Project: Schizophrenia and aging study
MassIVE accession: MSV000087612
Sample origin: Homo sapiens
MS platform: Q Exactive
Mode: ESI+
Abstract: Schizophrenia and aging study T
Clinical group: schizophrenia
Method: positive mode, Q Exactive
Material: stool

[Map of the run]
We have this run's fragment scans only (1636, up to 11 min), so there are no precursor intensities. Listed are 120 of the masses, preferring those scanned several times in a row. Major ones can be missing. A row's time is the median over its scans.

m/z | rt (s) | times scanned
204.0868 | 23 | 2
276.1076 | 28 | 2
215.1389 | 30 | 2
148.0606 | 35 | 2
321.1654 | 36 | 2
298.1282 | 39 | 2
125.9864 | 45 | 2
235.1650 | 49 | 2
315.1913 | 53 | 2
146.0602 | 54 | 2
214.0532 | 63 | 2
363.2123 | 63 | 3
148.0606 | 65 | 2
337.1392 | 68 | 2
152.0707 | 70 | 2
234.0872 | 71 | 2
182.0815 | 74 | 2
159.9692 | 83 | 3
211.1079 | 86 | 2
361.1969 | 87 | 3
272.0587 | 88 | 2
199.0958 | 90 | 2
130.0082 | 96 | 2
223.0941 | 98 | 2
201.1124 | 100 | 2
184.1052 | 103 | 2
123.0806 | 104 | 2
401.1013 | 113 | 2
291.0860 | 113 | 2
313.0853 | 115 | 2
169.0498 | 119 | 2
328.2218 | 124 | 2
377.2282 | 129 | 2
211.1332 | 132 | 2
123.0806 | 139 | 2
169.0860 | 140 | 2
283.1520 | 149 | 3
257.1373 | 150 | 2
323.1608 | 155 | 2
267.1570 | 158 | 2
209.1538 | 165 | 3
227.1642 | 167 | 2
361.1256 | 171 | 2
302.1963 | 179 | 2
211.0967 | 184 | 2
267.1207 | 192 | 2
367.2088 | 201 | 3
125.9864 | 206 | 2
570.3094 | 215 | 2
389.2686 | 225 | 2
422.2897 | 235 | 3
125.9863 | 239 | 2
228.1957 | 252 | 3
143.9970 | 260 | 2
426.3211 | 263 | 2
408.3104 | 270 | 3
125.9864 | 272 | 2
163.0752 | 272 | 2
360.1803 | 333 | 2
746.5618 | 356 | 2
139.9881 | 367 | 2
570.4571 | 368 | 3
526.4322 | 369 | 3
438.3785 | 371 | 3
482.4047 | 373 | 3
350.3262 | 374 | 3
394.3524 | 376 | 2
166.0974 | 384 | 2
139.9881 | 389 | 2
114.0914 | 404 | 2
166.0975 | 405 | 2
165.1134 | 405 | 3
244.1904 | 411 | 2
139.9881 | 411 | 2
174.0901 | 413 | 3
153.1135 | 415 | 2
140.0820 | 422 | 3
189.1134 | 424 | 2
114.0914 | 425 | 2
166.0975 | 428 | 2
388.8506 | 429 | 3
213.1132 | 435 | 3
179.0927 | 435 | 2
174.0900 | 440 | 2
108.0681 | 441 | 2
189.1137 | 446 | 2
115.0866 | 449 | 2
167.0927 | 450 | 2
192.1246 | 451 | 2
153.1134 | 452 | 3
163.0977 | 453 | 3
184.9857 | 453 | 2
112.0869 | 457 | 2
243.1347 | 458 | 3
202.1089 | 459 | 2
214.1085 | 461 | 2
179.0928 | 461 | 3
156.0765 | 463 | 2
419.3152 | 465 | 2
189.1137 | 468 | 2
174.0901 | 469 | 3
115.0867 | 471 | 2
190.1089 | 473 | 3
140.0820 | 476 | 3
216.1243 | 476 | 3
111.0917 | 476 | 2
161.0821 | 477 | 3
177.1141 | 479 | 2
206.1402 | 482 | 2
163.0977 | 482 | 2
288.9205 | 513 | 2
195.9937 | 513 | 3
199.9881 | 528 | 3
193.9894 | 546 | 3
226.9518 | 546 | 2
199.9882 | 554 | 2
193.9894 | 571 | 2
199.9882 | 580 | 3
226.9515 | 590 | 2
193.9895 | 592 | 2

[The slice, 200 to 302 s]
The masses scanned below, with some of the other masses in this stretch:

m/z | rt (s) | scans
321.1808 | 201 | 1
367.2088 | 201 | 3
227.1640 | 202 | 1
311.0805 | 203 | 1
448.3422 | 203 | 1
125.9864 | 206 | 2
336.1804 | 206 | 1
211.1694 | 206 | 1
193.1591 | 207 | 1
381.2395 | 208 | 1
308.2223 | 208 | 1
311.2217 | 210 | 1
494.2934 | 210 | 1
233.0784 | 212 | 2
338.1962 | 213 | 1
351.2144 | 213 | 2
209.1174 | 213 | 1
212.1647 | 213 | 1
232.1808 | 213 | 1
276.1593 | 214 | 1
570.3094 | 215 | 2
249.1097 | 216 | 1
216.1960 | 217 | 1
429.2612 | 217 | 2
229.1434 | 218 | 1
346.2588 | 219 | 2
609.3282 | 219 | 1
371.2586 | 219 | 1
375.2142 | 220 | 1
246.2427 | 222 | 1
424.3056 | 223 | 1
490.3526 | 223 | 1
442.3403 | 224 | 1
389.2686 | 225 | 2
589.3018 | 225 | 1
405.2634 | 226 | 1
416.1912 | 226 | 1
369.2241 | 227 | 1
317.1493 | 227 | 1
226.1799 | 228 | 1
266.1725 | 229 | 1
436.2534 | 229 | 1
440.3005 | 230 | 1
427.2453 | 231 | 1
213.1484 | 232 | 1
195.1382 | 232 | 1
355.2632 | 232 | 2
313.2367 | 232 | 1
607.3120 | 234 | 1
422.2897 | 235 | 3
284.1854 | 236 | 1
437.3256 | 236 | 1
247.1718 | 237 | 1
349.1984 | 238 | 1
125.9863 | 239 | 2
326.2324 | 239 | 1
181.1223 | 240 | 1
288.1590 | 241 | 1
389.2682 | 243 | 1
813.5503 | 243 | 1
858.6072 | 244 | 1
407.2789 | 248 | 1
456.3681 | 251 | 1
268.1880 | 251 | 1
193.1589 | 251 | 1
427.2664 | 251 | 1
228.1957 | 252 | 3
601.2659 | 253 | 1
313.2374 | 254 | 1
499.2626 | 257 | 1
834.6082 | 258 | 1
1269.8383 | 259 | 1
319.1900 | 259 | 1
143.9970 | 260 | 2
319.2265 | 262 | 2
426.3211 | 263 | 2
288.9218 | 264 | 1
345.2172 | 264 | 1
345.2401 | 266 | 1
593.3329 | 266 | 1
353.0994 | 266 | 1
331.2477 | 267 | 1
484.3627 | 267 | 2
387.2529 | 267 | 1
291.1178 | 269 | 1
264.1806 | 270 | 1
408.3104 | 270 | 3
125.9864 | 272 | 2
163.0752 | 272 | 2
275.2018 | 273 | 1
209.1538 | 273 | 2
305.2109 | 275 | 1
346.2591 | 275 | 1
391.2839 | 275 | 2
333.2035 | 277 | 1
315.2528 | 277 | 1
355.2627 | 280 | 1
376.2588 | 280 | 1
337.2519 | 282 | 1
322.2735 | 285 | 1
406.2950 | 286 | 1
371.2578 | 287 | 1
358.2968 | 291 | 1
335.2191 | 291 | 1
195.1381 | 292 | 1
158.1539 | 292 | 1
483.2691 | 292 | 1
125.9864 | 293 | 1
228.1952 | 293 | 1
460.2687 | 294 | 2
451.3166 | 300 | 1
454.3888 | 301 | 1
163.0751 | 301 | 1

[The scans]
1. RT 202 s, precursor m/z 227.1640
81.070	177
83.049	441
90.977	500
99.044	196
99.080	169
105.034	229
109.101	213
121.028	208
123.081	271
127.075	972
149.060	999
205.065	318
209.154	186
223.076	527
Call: C13H23O3+; most likely C13H22O3 as [M+H]+. No structure assigned. (p = 0.95).
Fragment ions:
  81.070 = C6H9+
  83.049 = C5H7O+
  99.044 = C5H7O2+
  99.080 = C6H11O+
  105.034 = C7H5O+
  109.101 = C8H13+
  123.081 = C8H11O+
  127.075 = C7H11O2+
  209.154 = C13H21O2+ (loss of H2O)

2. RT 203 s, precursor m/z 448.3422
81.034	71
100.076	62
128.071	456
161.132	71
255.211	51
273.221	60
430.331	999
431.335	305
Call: The ion is C27H46NO4+. (p = 1.00). Class: Steroids and steroid derivatives.
Fragment ions:
  81.034 = C5H5O+
  100.076 = C5H10NO+
  128.071 = C6H10NO2+
  161.132 = C12H17+
  255.211 = C19H27+
  273.221 = C19H29O+
  430.331 = C27H44NO3+ (loss of H2O)

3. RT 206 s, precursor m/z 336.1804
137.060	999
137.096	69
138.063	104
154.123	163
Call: C18H26NO5+; most likely C18H25NO5 as [M+H]+. No structure assigned. (p = 0.98).
Fragment ions:
  137.060 = C8H9O2+
  137.096 = C9H13O+
  154.123 = C9H16NO+
Chance of each structure for C18H25NO5 [M+H]+:
  COc1cc(CNC(=O)CCCCC=CC(C)C(=O)O)ccc1O (in silico) 18%
  something else 82%

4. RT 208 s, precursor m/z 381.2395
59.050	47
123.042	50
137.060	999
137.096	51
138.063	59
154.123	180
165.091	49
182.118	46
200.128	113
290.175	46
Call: By mass alone: 154.123 C9H16NO+, 137.096 C9H13O+, 137.060 C8H9O2+. Tentative formulas, best first: C20H33N2O5+ 0.09.

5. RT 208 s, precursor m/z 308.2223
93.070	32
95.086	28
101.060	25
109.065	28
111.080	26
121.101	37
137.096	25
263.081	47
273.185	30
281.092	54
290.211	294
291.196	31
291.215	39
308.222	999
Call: The ion is C18H30NO3+. (p = 0.99).
Fragment ions:
  93.070 = C7H9+
  95.086 = C7H11+
  101.060 = C5H9O2+
  109.065 = C7H9O+
  111.080 = C7H11O+
  121.101 = C9H13+
  137.096 = C9H13O+
  273.185 = C18H25O2+ (loss of H2O + NH3)
  290.211 = C18H28NO2+ (loss of H2O)
  291.196 = C18H27O3+ (loss of NH3)
  308.222 = C18H30NO3+ (precursor)

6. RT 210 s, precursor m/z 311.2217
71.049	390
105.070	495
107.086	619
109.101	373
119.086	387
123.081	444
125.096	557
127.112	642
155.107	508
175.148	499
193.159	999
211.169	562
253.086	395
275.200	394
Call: The ion is C18H31O4+. (p = 1.00).
Fragment ions:
  71.049 = C4H7O+
  105.070 = C8H9+
  107.086 = C8H11+
  109.101 = C8H13+
  119.086 = C9H11+
  123.081 = C8H11O+
  125.096 = C8H13O+
  127.112 = C8H15O+
  155.107 = C9H15O2+
  175.148 = C13H19+
  193.159 = C13H21O+
  211.169 = C13H23O2+
  275.200 = C18H27O2+ (loss of 2 H2O)

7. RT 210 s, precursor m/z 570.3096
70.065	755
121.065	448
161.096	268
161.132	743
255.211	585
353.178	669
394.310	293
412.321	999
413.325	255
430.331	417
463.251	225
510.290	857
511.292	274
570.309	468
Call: C29H48NO8S+; most likely C29H47NO8S as [M+H]+. No structure assigned. (p = 0.94). Class: Steroids and steroid derivatives.
Fragment ions:
  70.065 = C4H8N+
  121.065 = C8H9O+
  161.096 = C11H13O+
  161.132 = C12H17+
  255.211 = C19H27+
  353.178 = C19H29O4S+
  394.310 = C27H40NO+
  412.321 = C27H42NO2+
  430.331 = C27H44NO3+
  463.251 = C26H39O5S+
  510.290 = C27H44NO6S+ (loss of C2H4O2)
  570.309 = C29H48NO8S+ (precursor)

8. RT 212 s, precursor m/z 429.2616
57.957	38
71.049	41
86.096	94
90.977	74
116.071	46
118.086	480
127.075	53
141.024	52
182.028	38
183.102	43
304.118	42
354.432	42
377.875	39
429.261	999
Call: By mass alone: 127.075 C7H11O2+, 118.086 C5H12NO2+, 116.071 C5H10NO2+, 86.096 C5H12N+, 71.049 C4H7O+.

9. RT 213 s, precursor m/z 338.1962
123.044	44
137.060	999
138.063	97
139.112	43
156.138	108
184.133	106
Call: C18H28NO5+; most likely C18H27NO5 as [M+H]+. No structure assigned. (p = 0.99).
Fragment ions:
  123.044 = C7H7O2+
  137.060 = C8H9O2+
  139.112 = C9H15O+
  156.138 = C9H18NO+
  184.133 = C10H18NO2+
Chance of each structure for C18H27NO5 [M+H]+:
  COc1cc(CNC(=O)CCCCCCCCC(=O)O)ccc1O (in silico) 17%
  COc1cc(CNC(=O)C(O)(O)CCCC=CC(C)C)ccc1O 5%
  COc1cc(CNC(=O)CCCCCCC(C)C(=O)O)ccc1O (in silico) 4%
  something else 74%

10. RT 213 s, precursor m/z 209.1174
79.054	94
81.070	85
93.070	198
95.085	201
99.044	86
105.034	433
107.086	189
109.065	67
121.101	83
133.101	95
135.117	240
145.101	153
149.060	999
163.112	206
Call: The ion is C12H17O3+. (p = 1.00).
Fragment ions:
  79.054 = C6H7+
  81.070 = C6H9+
  93.070 = C7H9+
  95.085 = C7H11+
  99.044 = C5H7O2+
  105.034 = C7H5O+
  107.086 = C8H11+
  109.065 = C7H9O+
  121.101 = C9H13+ (loss of C3H4O3)
  133.101 = C10H13+ (loss of C2H4O3)
  135.117 = C10H15+ (loss of C2H2O3)
  145.101 = C11H13+ (loss of CH2O2 + H2O)
  149.060 = C9H9O2+ (loss of C3H8O)
  163.112 = C11H15O+ (loss of CH2O2)

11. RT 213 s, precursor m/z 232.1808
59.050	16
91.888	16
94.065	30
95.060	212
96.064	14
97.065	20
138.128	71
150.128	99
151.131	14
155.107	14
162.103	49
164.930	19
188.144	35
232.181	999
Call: The ion is C14H22N3+. (p = 0.91).
Fragment ions:
  94.065 = C6H8N+
  95.060 = C5H7N2+
  138.128 = C9H16N+ (loss of C5H6N2)
  150.128 = C10H16N+ (loss of C4H6N2)
  162.103 = C9H12N3+ (loss of C5H10)
  188.144 = C13H18N+ (loss of CH4N2)
  232.181 = C14H22N3+ (precursor)

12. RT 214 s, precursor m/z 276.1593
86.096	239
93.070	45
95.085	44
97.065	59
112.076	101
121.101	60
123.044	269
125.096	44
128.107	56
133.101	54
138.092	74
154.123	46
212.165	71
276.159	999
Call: C16H22NO3+; most likely C16H21NO3 as [M+H]+. No structure assigned. (p = 0.90).
Fragment ions:
  86.096 = C5H12N+
  93.070 = C7H9+
  95.085 = C7H11+
  97.065 = C6H9O+
  112.076 = C6H10NO+
  121.101 = C9H13+
  123.044 = C7H7O2+
  125.096 = C8H13O+
  128.107 = C7H14NO+
  133.101 = C10H13+
  138.092 = C8H12NO+
  154.123 = C9H16NO+
  276.159 = C16H22NO3+ (precursor)
Chance of each structure for C16H21NO3 [M+H]+:
  O=C(C=CCCc1ccc(O)c(O)c1)N1CCCCC1 (in silico) 21%
  something else 79%

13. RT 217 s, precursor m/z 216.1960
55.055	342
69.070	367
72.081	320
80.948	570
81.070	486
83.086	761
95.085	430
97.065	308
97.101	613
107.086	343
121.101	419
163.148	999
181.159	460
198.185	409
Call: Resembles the [M+H]+ spectrum of 12-Hydroxy lauric acid (O=C(O)CCCCCCCCCCCO, m/z 217.1798); the precursor differs by +HN -O. Formula C12H25NO2, [M+H]+. The scaffold is a hypothesis.
Fragment ions:
  55.055 = C4H7+
  69.070 = C5H9+
  72.081 = C4H10N+
  81.070 = C6H9+
  83.086 = C6H11+
  95.085 = C7H11+
  97.065 = C6H9O+
  97.101 = C7H13+
  107.086 = C8H11+
  121.101 = C9H13+
  163.148 = C12H19+ (loss of 2 H2O + NH3)
  181.159 = C12H21O+ (loss of H2O + NH3)
  198.185 = C12H24NO+ (loss of H2O)

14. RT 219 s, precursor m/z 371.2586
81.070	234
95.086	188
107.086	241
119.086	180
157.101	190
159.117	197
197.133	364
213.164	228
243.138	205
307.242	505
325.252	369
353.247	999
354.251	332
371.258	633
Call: The ion is C24H35O3+. (p = 1.00).
Fragment ions:
  81.070 = C6H9+
  95.086 = C7H11+
  107.086 = C8H11+
  119.086 = C9H11+
  157.101 = C12H13+
  159.117 = C12H15+
  197.133 = C15H17+
  213.164 = C16H21+
  243.138 = C16H19O2+
  307.242 = C23H31+ (loss of CH2O2 + H2O)
  325.252 = C23H33O+ (loss of CH2O2)
  353.247 = C24H33O2+ (loss of H2O)
  371.258 = C24H35O3+ (precursor)

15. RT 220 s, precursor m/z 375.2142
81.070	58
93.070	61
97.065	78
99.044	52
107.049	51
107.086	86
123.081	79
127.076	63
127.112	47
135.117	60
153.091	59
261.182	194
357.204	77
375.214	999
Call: Mass differences fit H2O to 357.204. By mass alone: 135.117 C10H15+, 127.112 C8H15O+, 127.076 C7H11O2+, 123.081 C8H11O+, 107.086 C8H11+, 107.049 C7H7O+, 99.044 C5H7O2+, 97.065 C6H9O+, 93.070 C7H9+, 81.070 C6H9+.

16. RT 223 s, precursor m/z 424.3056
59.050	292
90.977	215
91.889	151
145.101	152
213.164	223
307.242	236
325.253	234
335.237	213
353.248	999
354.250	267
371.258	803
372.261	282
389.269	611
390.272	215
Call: [M+NH4]+ of C24H38O5; best candidate, uncertain: 3-alpha-7-beta-12-keto, CC(CCC(=O)O)C1CCC2C3C(O)CC4CC(O)CCC4(C)C3CC(=O)C12C. (p = 0.56). Class: Steroids and steroid derivatives.
Fragment ions:
  59.050 = C3H7O+
  145.101 = C11H13+
  213.164 = C16H21+
  307.242 = C23H31+
  325.253 = C23H33O+
  335.237 = C24H31O+
  353.248 = C24H33O2+
  371.258 = C24H35O3+ (loss of 2 H2O + NH3)
  389.269 = C24H37O4+ (loss of H2O + NH3)
Chance of each structure for C24H38O5 [M+NH4]+:
  3-alpha-7-beta-12-keto, CC(CCC(=O)O)C1CCC2C3C(O)CC4CC(O)CCC4(C)C3CC(=O)C12C 56%
  7-Ketodeoxycholic acid, CC(CCC(=O)O)C1CCC2C3C(=O)CC4CC(O)CCC4(C)C3CC(O)C12C 8%
  something else 36%

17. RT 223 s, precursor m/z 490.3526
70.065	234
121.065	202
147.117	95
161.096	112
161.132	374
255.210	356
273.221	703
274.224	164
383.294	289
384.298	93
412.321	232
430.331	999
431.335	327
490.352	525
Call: The ion is C29H48NO5+. (p = 1.00).
Fragment ions:
  70.065 = C4H8N+
  121.065 = C8H9O+
  147.117 = C11H15+
  161.096 = C11H13O+
  161.132 = C12H17+
  255.210 = C19H27+
  273.221 = C19H29O+
  383.294 = C26H39O2+
  412.321 = C27H42NO2+ (loss of C2H6O3)
  430.331 = C27H44NO3+ (loss of C2H4O2)
  490.352 = C29H48NO5+ (precursor)

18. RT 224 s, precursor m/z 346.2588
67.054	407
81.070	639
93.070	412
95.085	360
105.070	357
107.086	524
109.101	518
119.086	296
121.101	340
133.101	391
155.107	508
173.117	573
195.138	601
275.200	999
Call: C18H36NO5+; most likely C18H32O5 as [M+NH4]+. No structure assigned. (p = 0.98).
Fragment ions:
  67.054 = C5H7+
  81.070 = C6H9+
  93.070 = C7H9+
  95.085 = C7H11+
  105.070 = C8H9+
  107.086 = C8H11+
  109.101 = C8H13+
  119.086 = C9H11+
  121.101 = C9H13+
  133.101 = C10H13+
  155.107 = C9H15O2+
  173.117 = C9H17O3+
  275.200 = C18H27O2+

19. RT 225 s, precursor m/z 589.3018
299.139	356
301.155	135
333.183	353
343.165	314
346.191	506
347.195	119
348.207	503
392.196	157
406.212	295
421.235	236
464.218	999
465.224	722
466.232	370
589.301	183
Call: C33H41N4O6+; most likely C33H40N4O6 as [M+H]+. No structure assigned. (p = 0.82). Class: Tetrapyrroles and derivatives.
Fragment ions:
  299.139 = C17H19N2O3+
  301.155 = C17H21N2O3+
  333.183 = C21H23N3O+•
  343.165 = C19H23N2O4+
  346.191 = C22H24N3O+
  348.207 = C22H26N3O+
  392.196 = C23H26N3O3+
  406.212 = C24H28N3O3+
  464.218 = C26H30N3O5+
  589.301 = C33H41N4O6+ (precursor)
Chance of each structure for C33H40N4O6 [M+H]+:
  CC=C1C(=CC2=NC(=Cc3[nH]c(CC4NC(=O)C(CC)=C4C)c(C)c3CCC(=O)O)C(CCC(=O)O)=C2C)NC(=O)C1C (in silico) 10%
  something else 90%

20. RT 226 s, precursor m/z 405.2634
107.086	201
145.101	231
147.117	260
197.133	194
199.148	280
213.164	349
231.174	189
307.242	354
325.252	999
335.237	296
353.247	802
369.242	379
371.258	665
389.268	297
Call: The ion is C24H37O5+. (p = 0.98). Class: Steroids and steroid derivatives. A better scan would help confirm this.
Fragment ions:
  107.086 = C8H11+
  145.101 = C11H13+
  147.117 = C11H15+
  197.133 = C15H17+
  199.148 = C15H19+
  213.164 = C16H21+
  231.174 = C16H23O+
  307.242 = C23H31+
  325.252 = C23H33O+ (loss of CH4O4)
  369.242 = C24H33O3+ (loss of 2 H2O)

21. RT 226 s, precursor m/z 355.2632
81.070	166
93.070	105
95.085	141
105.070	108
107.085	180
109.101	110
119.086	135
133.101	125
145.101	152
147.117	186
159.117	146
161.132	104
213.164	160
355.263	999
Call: The ion is C24H35O2+. (p = 1.00). Class: Steroids and steroid derivatives.
Fragment ions:
  81.070 = C6H9+
  93.070 = C7H9+
  95.085 = C7H11+
  105.070 = C8H9+
  107.085 = C8H11+
  109.101 = C8H13+
  119.086 = C9H11+
  133.101 = C10H13+
  145.101 = C11H13+
  147.117 = C11H15+
  159.117 = C12H15+
  161.132 = C12H17+
  213.164 = C16H21+
  355.263 = C24H35O2+ (precursor)

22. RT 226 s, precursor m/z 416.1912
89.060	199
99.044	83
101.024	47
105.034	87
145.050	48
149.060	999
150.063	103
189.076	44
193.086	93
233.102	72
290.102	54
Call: C19H30NO9+; most likely C19H26O9 as [M+NH4]+. No structure assigned. (p = 0.97). Class: Benzene and substituted derivatives.
Fragment ions:
  89.060 = C4H9O2+
  99.044 = C5H7O2+
  101.024 = C4H5O3+
  105.034 = C7H5O+
  145.050 = C6H9O4+
  149.060 = C9H9O2+
  189.076 = C8H13O5+
  193.086 = C11H13O3+
  233.102 = C10H17O6+
Chance of each structure for C19H26O9 [M+NH4]+:
  O=C(CCC(=O)OCCOCCOC(=O)c1ccccc1)OCCOCCO (in silico) 21%
  something else 79%

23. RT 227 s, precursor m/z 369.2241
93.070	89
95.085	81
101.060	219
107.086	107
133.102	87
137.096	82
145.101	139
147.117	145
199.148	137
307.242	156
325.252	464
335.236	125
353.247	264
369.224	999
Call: The ion is C18H34NaO6+. This ion alone may not settle the call. (p = 0.98).
Fragment ions:
  93.070 = C7H9+
  95.085 = C7H11+
  101.060 = C5H9O2+
  107.086 = C8H11+
  133.102 = C10H13+
  137.096 = C9H13O+
  145.101 = C11H13+
  147.117 = C11H15+
  199.148 = C15H19+
  369.224 = C18H34NaO6+ (precursor)

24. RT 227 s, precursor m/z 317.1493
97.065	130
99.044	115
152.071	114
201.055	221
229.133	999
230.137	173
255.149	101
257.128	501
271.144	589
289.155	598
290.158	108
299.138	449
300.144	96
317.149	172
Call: C17H21N2O4+; most likely C17H20N2O4 as [M+H]+. No structure assigned. (p = 0.81). Class: Tetrapyrroles and derivatives.
Fragment ions:
  97.065 = C6H9O+
  99.044 = C5H7O2+
  152.071 = C8H10NO2+
  201.055 = C12H9O3+
  229.133 = C14H17N2O+ (loss of C3H4O3)
  255.149 = C16H19N2O+ (loss of CH2O3)
  257.128 = C15H17N2O2+ (loss of C2H4O2)
  271.144 = C16H19N2O2+ (loss of CH2O2)
  289.155 = C16H21N2O3+ (loss of CO)
  299.138 = C17H19N2O3+ (loss of H2O)
  317.149 = C17H21N2O4+ (precursor)
Chance of each structure for C17H20N2O4 [M+H]+:
  CCC1=C(C)C(=O)NC1=Cc1[nH]c(C=O)c(CCC(=O)O)c1C (in silico) 11%
  CCC1=C(C)C(=Cc2[nH]c(C=O)c(CCC(=O)O)c2C)NC1=O (in silico) 5%
  something else 84%

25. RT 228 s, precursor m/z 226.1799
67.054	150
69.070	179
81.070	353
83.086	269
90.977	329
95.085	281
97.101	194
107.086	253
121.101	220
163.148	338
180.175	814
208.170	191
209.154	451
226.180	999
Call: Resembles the [M+H-H2O]+ spectrum of FA 13:1;O2 (m/z 227.1642); the precursor differs by +HN -O. That gives C13H24NO2+. The formula is firmer than the structure.
Fragment ions:
  67.054 = C5H7+
  69.070 = C5H9+
  81.070 = C6H9+
  83.086 = C6H11+
  95.085 = C7H11+
  97.101 = C7H13+
  107.086 = C8H11+
  121.101 = C9H13+
  163.148 = C12H19+ (loss of CH5NO2)
  180.175 = C12H22N+ (loss of CH2O2)
  226.180 = C13H24NO2+ (precursor)

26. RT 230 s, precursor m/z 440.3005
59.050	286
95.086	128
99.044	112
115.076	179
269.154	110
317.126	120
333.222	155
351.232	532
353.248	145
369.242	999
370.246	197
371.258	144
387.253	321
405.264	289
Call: C24H42NO6+; most likely C24H38O6 as [M+NH4]+. No structure assigned. (p = 0.87).
Fragment ions:
  59.050 = C3H7O+
  95.086 = C7H11+
  99.044 = C5H7O2+
  115.076 = C6H11O2+
  351.232 = C24H31O2+
  369.242 = C24H33O3+
  387.253 = C24H35O4+ (loss of 2 H2O + NH3)
  405.264 = C24H37O5+ (loss of H2O + NH3)
Chance of each structure for C24H38O6 [M+NH4]+:
  CC(CCC(=O)O)C1CCC2C3C(=O)C(O)C4CC(O)CCC4(C)C3CC(O)C12C 18%
  CC(CCC(=O)O)C1CCC2C3C(O)CC4CC(O)CCC4(C)C3C(O)C(=O)C12C 11%
  CC(CCC(=O)O)C1CCC2C3C(O)CC4CC(=O)C(O)CC4(C)C3CC(O)C12C 8%
  Monoketocholic acid, CC(CCC(=O)O)C1CCC2C3C(O)CC4CC(O)CC(=O)C4(C)C3CC(O)C12C 4%
  CC(CCC(=O)O)C1CCC2C3C(O)CC4CC(O)CCC4(C)C3CC(=O)OC12C 3%
  something else 56%

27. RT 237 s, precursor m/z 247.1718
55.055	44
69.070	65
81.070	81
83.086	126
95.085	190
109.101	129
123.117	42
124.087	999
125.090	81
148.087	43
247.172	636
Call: The ion at 124.087 would be the monomer if this is a proton-bound dimer. By mass alone: 83.086 C6H11+, 69.070 C5H9+.

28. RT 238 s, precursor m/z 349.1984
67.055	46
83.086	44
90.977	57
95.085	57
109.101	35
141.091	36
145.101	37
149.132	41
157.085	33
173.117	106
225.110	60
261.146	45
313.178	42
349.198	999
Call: Best ion formula, uncertain: C18H30NaO5+. (p = 0.57).
Fragment ions:
  67.055 = C5H7+
  83.086 = C6H11+
  95.085 = C7H11+
  109.101 = C8H13+
  141.091 = C8H13O2+
  145.101 = C11H13+
  149.132 = C11H17+
  157.085 = C8H13O3+
  173.117 = C9H17O3+
  225.110 = C10H18NaO4+
  261.146 = C14H22NaO3+ (loss of C4H8O2)
  349.198 = C18H30NaO5+ (precursor)

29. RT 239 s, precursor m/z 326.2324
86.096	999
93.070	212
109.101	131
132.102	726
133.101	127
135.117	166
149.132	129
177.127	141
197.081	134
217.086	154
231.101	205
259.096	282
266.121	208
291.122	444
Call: C18H32NO4+; most likely C18H31NO4 as [M+H]+. No structure assigned. (p = 0.74).
Fragment ions:
  86.096 = C5H12N+
  93.070 = C7H9+
  109.101 = C8H13+
  132.102 = C6H14NO2+
  133.101 = C10H13+
  135.117 = C10H15+
  149.132 = C11H17+
  177.127 = C12H17O+
  197.081 = C10H13O4+

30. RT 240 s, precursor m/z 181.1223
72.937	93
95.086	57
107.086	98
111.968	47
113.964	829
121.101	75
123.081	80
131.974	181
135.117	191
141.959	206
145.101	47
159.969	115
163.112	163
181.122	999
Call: The ion is C11H17O2+. A better scan would help confirm this.

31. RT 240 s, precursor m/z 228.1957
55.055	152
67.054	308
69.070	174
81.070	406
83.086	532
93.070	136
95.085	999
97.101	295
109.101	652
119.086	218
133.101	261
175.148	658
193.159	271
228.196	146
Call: The ion is C13H26NO2+. (p = 1.00). Class: Fatty Acyls.
Fragment ions:
  55.055 = C4H7+
  67.054 = C5H7+
  69.070 = C5H9+
  81.070 = C6H9+
  83.086 = C6H11+
  93.070 = C7H9+
  95.085 = C7H11+
  97.101 = C7H13+
  109.101 = C8H13+
  119.086 = C9H11+
  133.101 = C10H13+
  175.148 = C13H19+ (loss of 2 H2O + NH3)
  193.159 = C13H21O+ (loss of H2O + NH3)
  228.196 = C13H26NO2+ (precursor)

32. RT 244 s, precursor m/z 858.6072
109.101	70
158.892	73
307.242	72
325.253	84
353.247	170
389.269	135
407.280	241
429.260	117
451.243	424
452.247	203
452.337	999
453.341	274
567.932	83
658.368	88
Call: Best ion formula, uncertain: C50H84NO10+. This ion alone may not settle the call. (p = 0.55).
Fragment ions:
  109.101 = C8H13+
  307.242 = C23H31+
  325.253 = C23H33O+
  353.247 = C24H33O2+
  389.269 = C24H37O4+
  407.280 = C24H39O5+
  451.243 = C35H31+
  452.337 = C26H46NO5+

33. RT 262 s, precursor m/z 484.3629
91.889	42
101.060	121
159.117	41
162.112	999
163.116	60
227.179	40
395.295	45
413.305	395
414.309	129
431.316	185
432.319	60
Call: Best ion formula, uncertain: C27H50NO6+. (p = 0.83). Class: Steroids and steroid derivatives.
Fragment ions:
  101.060 = C5H9O2+
  159.117 = C12H15+
  162.112 = C7H16NO3+
  227.179 = C17H23+
  395.295 = C27H39O2+
  413.305 = C27H41O3+
  431.316 = C27H43O4+ (loss of 2 H2O + NH3)

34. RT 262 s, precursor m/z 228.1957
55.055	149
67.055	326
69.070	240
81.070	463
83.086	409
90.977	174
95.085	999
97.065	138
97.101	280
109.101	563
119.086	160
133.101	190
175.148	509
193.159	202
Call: The ion is C13H26NO2+. (p = 1.00).
Fragment ions:
  55.055 = C4H7+
  67.055 = C5H7+
  69.070 = C5H9+
  81.070 = C6H9+
  83.086 = C6H11+
  95.085 = C7H11+
  97.065 = C6H9O+
  97.101 = C7H13+
  109.101 = C8H13+
  119.086 = C9H11+
  133.101 = C10H13+
  175.148 = C13H19+ (loss of 2 H2O + NH3)
  193.159 = C13H21O+ (loss of H2O + NH3)

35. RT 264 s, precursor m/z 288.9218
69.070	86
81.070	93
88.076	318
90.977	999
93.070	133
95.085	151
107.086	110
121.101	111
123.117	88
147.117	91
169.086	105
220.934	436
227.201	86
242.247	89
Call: By mass alone: 88.076 C4H10NO+, 81.070 C6H9+, 69.070 C5H9+.

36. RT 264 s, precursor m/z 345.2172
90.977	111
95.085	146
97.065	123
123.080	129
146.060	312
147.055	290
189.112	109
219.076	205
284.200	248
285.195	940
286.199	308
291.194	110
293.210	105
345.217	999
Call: C20H29N2O3+; most likely C20H28N2O3 as [M+H]+. No structure assigned. A better scan would help confirm this. (p = 0.79).
Fragment ions:
  95.085 = C7H11+
  97.065 = C6H9O+
  123.080 = C8H11O+
  146.060 = C9H8NO+
  147.055 = C8H7N2O+
  219.076 = C11H11N2O3+
  284.200 = C19H26NO+ (loss of CH3NO2)
  285.195 = C18H25N2O+ (loss of C2H4O2)
  345.217 = C20H29N2O3+ (precursor)

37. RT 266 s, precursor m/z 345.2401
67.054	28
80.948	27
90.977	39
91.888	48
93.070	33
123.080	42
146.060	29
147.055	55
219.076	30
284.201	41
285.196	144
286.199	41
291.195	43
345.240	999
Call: By mass alone: 123.080 C8H11O+, 93.070 C7H9+, 67.054 C5H7+.

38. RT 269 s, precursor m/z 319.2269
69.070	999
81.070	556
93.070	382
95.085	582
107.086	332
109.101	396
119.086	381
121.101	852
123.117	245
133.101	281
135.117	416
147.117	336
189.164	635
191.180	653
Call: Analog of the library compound (CC1=CCC(C(C)(C)O)CCC(C)=CCCC(C(=O)O)=CCC1); mass difference -2.0157, -H2. Ion C20H31O3+, neutral C20H30O3. The link is tentative.
Fragment ions:
  69.070 = C5H9+
  81.070 = C6H9+
  93.070 = C7H9+
  95.085 = C7H11+
  107.086 = C8H11+
  109.101 = C8H13+
  119.086 = C9H11+
  121.101 = C9H13+
  123.117 = C9H15+
  133.101 = C10H13+
  135.117 = C10H15+
  147.117 = C11H15+
  189.164 = C14H21+

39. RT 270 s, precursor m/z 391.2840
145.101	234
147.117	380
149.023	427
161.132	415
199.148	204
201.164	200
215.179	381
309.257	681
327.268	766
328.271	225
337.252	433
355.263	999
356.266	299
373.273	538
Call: Putatively 12-Ketolithocholic acid (C24H38O4, [M+H]+): CC(CCC(=O)O)C1CCC2C3CCC4CC(O)CCC4(C)C3CC(=O)C12C.
Fragment ions:
  145.101 = C11H13+
  147.117 = C11H15+
  161.132 = C12H17+
  199.148 = C15H19+
  201.164 = C15H21+
  215.179 = C16H23+
  309.257 = C23H33+
  327.268 = C23H35O+ (loss of CH2O2 + H2O)
  337.252 = C24H33O+ (loss of 3 H2O)
  355.263 = C24H35O2+ (loss of 2 H2O)
  373.273 = C24H37O3+ (loss of H2O)

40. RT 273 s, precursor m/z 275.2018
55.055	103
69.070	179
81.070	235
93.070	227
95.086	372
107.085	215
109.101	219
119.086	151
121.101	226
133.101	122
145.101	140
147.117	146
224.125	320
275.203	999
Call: By mass alone: 147.117 C11H15+, 145.101 C11H13+, 133.101 C10H13+, 121.101 C9H13+, 119.086 C9H11+, 109.101 C8H13+, 107.085 C8H11+, 95.086 C7H11+, 93.070 C7H9+, 81.070 C6H9+, 69.070 C5H9+, 55.055 C4H7+.

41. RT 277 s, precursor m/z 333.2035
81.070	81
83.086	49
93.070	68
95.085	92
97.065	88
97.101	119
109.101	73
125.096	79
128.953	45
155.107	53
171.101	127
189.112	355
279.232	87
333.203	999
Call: C18H30NaO4+; most likely C18H30O4 as [M+Na]+. No structure assigned. A better scan would help confirm this. (p = 0.90).
Fragment ions:
  81.070 = C6H9+
  83.086 = C6H11+
  93.070 = C7H9+
  95.085 = C7H11+
  97.065 = C6H9O+
  97.101 = C7H13+
  109.101 = C8H13+
  125.096 = C8H13O+
  155.107 = C9H15O2+
  171.101 = C9H15O3+
  189.112 = C9H17O4+
  333.203 = C18H30NaO4+ (precursor)

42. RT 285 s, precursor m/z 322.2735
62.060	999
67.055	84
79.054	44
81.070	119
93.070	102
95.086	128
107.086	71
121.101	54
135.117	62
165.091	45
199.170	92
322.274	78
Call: Tentatively the lipid NAE 18:3 (C20H35NO2, [M+H]+). (p = 0.96).
Fragment ions:
  62.060 = C2H8NO+
  67.055 = C5H7+
  79.054 = C6H7+
  81.070 = C6H9+
  93.070 = C7H9+
  95.086 = C7H11+
  107.086 = C8H11+
  121.101 = C9H13+
  135.117 = C10H15+
  165.091 = C10H13O2+
  199.170 = C12H23O2+
  322.274 = C20H36NO2+ (precursor)

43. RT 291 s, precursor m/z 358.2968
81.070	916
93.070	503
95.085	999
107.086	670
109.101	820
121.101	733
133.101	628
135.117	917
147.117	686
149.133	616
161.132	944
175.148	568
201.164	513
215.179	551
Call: Best ion formula, uncertain: C20H40NO4+. A better scan would help confirm this. (p = 0.59).
Fragment ions:
  81.070 = C6H9+
  93.070 = C7H9+
  95.085 = C7H11+
  107.086 = C8H11+
  109.101 = C8H13+
  121.101 = C9H13+
  133.101 = C10H13+
  135.117 = C10H15+
  147.117 = C11H15+
  149.133 = C11H17+
  161.132 = C12H17+
  175.148 = C13H19+

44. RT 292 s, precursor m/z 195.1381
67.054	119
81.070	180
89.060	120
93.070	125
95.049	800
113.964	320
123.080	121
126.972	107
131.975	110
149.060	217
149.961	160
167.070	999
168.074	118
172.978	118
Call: C12H19O2+; most likely C12H18O2 as [M+H]+. No structure assigned. Some main peaks are unassigned, so the spectrum may be mixed.

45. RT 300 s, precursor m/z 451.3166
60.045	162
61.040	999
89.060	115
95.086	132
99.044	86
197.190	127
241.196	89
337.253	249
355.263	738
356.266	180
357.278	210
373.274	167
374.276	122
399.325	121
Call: Tentative formulas, best first: C25H43N2O5+ 0.78. If C25H43N2O5+: assigned product ions: 373.274 C24H37O3+, 357.278 C24H37O2+, 355.263 C24H35O2+, 337.253 C24H33O+, 241.196 C18H25+, 197.190 C13H25O+, 99.044 C5H7O2+, 95.086 C7H11+, 60.045 C2H6NO+.

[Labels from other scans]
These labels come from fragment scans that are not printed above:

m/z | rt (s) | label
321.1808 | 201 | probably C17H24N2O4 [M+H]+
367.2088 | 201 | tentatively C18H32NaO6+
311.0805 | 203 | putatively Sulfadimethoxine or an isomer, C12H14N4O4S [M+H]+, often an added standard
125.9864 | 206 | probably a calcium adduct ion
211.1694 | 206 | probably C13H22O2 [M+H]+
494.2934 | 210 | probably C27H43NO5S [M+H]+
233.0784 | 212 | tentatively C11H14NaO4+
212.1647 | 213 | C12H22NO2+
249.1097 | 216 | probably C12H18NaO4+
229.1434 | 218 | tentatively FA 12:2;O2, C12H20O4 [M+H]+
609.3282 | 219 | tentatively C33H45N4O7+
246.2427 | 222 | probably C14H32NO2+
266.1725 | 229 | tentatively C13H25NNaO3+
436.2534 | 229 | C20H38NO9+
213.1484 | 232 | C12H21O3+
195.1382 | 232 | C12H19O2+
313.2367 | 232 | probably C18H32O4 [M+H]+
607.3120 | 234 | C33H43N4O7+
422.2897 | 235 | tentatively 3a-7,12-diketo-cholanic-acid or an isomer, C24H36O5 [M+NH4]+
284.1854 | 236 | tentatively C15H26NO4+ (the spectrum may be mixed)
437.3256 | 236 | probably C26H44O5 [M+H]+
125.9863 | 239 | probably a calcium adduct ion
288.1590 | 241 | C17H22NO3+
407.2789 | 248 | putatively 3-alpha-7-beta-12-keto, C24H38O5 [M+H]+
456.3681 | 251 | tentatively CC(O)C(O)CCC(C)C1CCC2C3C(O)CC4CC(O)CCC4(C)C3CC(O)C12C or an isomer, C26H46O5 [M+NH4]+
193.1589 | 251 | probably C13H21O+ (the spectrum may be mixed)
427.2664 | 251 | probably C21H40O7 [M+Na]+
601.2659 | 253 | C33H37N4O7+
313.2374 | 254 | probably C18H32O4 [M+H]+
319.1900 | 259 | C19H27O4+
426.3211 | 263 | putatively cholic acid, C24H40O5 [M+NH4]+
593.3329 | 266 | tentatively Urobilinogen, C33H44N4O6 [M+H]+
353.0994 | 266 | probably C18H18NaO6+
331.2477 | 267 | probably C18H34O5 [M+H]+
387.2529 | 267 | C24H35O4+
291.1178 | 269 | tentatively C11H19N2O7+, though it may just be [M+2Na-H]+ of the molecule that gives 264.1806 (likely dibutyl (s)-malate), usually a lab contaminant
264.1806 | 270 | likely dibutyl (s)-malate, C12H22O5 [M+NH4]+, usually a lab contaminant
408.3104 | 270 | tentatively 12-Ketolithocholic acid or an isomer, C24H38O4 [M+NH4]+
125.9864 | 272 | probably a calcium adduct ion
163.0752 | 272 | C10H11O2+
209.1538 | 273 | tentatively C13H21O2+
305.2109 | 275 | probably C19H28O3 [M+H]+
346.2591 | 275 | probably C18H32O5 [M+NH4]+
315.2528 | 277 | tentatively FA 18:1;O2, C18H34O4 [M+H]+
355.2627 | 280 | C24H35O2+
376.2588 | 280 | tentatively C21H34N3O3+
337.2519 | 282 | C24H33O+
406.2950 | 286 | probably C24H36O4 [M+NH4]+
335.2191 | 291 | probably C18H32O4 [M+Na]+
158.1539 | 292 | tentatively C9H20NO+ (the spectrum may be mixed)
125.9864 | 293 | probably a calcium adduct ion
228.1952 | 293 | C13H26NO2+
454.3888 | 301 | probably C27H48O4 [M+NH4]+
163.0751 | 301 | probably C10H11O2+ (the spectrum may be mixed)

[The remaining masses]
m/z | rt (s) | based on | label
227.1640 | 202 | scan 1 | probably C13H22O3 [M+H]+
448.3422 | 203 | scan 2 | C27H46NO4+
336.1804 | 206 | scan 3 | probably C18H25NO5 [M+H]+
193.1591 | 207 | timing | probably [M+H-H2O]+ of the molecule that gives 211.1694 (C13H22O2)
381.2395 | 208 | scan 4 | unlabelled
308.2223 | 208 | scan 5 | C18H30NO3+
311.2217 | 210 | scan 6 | C18H31O4+
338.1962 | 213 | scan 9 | probably C18H27NO5 [M+H]+
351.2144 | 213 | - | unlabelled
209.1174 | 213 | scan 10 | C12H17O3+
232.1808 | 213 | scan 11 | C14H22N3+
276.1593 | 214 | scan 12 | probably C16H21NO3 [M+H]+
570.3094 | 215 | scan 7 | probably C29H47NO8S [M+H]+
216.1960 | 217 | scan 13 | probably C12H25NO2 [M+H]+
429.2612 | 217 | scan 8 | unlabelled
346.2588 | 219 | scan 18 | probably C18H32O5 [M+NH4]+
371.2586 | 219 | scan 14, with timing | probably [M+H-2H2O]+ of the molecule that gives 424.3056 (tentatively 3-alpha-7-beta-12-keto)
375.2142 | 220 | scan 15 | unlabelled
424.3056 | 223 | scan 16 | tentatively 3-alpha-7-beta-12-keto, C24H38O5 [M+NH4]+
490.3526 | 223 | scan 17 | C29H48NO5+
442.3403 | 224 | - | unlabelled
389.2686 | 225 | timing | probably [M+H-H2O]+ of the molecule that gives 424.3056 (tentatively 3-alpha-7-beta-12-keto)
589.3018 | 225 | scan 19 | probably C33H40N4O6 [M+H]+
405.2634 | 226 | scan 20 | probably C24H37O5+
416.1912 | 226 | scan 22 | probably C19H26O9 [M+NH4]+
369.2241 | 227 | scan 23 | probably C18H34NaO6+
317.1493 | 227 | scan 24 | probably C17H20N2O4 [M+H]+
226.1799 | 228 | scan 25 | C13H24NO2+
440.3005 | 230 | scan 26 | probably C24H38O6 [M+NH4]+
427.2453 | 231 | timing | probably [M+Na]+ of the molecule that gives 422.2897 (tentatively 3a-7,12-diketo-cholanic-acid or an isomer)
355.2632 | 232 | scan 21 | C24H35O2+
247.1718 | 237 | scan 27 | unlabelled
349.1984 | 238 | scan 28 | tentatively C18H30NaO5+
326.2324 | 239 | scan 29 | probably C18H31NO4 [M+H]+
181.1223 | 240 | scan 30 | probably C11H17O2+
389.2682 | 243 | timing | probably [M+H-H2O]+ of the molecule that gives 407.2789 (putatively 3-alpha-7-beta-12-keto)
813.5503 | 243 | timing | probably [2M+H]+ of the molecule that gives 407.2789 (putatively 3-alpha-7-beta-12-keto)
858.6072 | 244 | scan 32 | tentatively C50H84NO10+
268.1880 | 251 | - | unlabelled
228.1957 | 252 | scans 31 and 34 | C13H26NO2+
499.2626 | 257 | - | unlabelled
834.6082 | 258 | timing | probably [2M+NH4]+ of the molecule that gives 426.3211 (putatively cholic acid)
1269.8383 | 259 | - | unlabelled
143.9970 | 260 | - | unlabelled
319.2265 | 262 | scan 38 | C20H31O3+
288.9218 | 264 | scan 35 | unlabelled
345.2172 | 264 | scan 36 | probably C20H28N2O3 [M+H]+
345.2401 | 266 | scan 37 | unlabelled
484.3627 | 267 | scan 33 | tentatively C27H50NO6+
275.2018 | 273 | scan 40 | unlabelled
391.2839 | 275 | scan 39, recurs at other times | putatively 12-Ketolithocholic acid, C24H38O4 [M+H]+ (perhaps background, or a peak's tail)
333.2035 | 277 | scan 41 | probably C18H30O4 [M+Na]+
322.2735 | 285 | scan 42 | tentatively NAE 18:3, C20H35NO2 [M+H]+
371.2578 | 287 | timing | probably [M+H-H2O]+ of the molecule that gives 406.2950 (C24H36O4)
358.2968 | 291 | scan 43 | tentatively C20H40NO4+
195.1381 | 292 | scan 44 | probably C12H18O2 [M+H]+ (the spectrum may be mixed)
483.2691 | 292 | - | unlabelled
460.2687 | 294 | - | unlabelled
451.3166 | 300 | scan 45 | unlabelled

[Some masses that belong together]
- At 206 s, 2 masses probably come from one molecule, C13H22O2: 211.1694 [M+H]+ and 193.1591 [M+H-H2O]+.
- At 223 s, 3 masses probably come from one molecule, tentatively 3-alpha-7-beta-12-keto (C24H38O5): 424.3056 [M+NH4]+, 389.2686 [M+H-H2O]+ and 371.2586 [M+H-2H2O]+.
- At 235 s, 2 masses probably come from one molecule, tentatively 3a-7,12-diketo-cholanic-acid or an isomer (C24H36O5): 422.2897 [M+NH4]+ and 427.2453 [M+Na]+.
- At 248 s, 3 masses probably come from one molecule, putatively 3-alpha-7-beta-12-keto (C24H38O5): 407.2789 [M+H]+, 389.2682 [M+H-H2O]+ and 813.5503 [2M+H]+.
- At 263 s, 2 masses probably come from one molecule, putatively cholic acid (C24H40O5): 426.3211 [M+NH4]+ and 834.6082 [2M+NH4]+.
- At 286 s, 2 masses probably come from one molecule, C24H36O4: 406.2950 [M+NH4]+ and 371.2578 [M+H-H2O]+.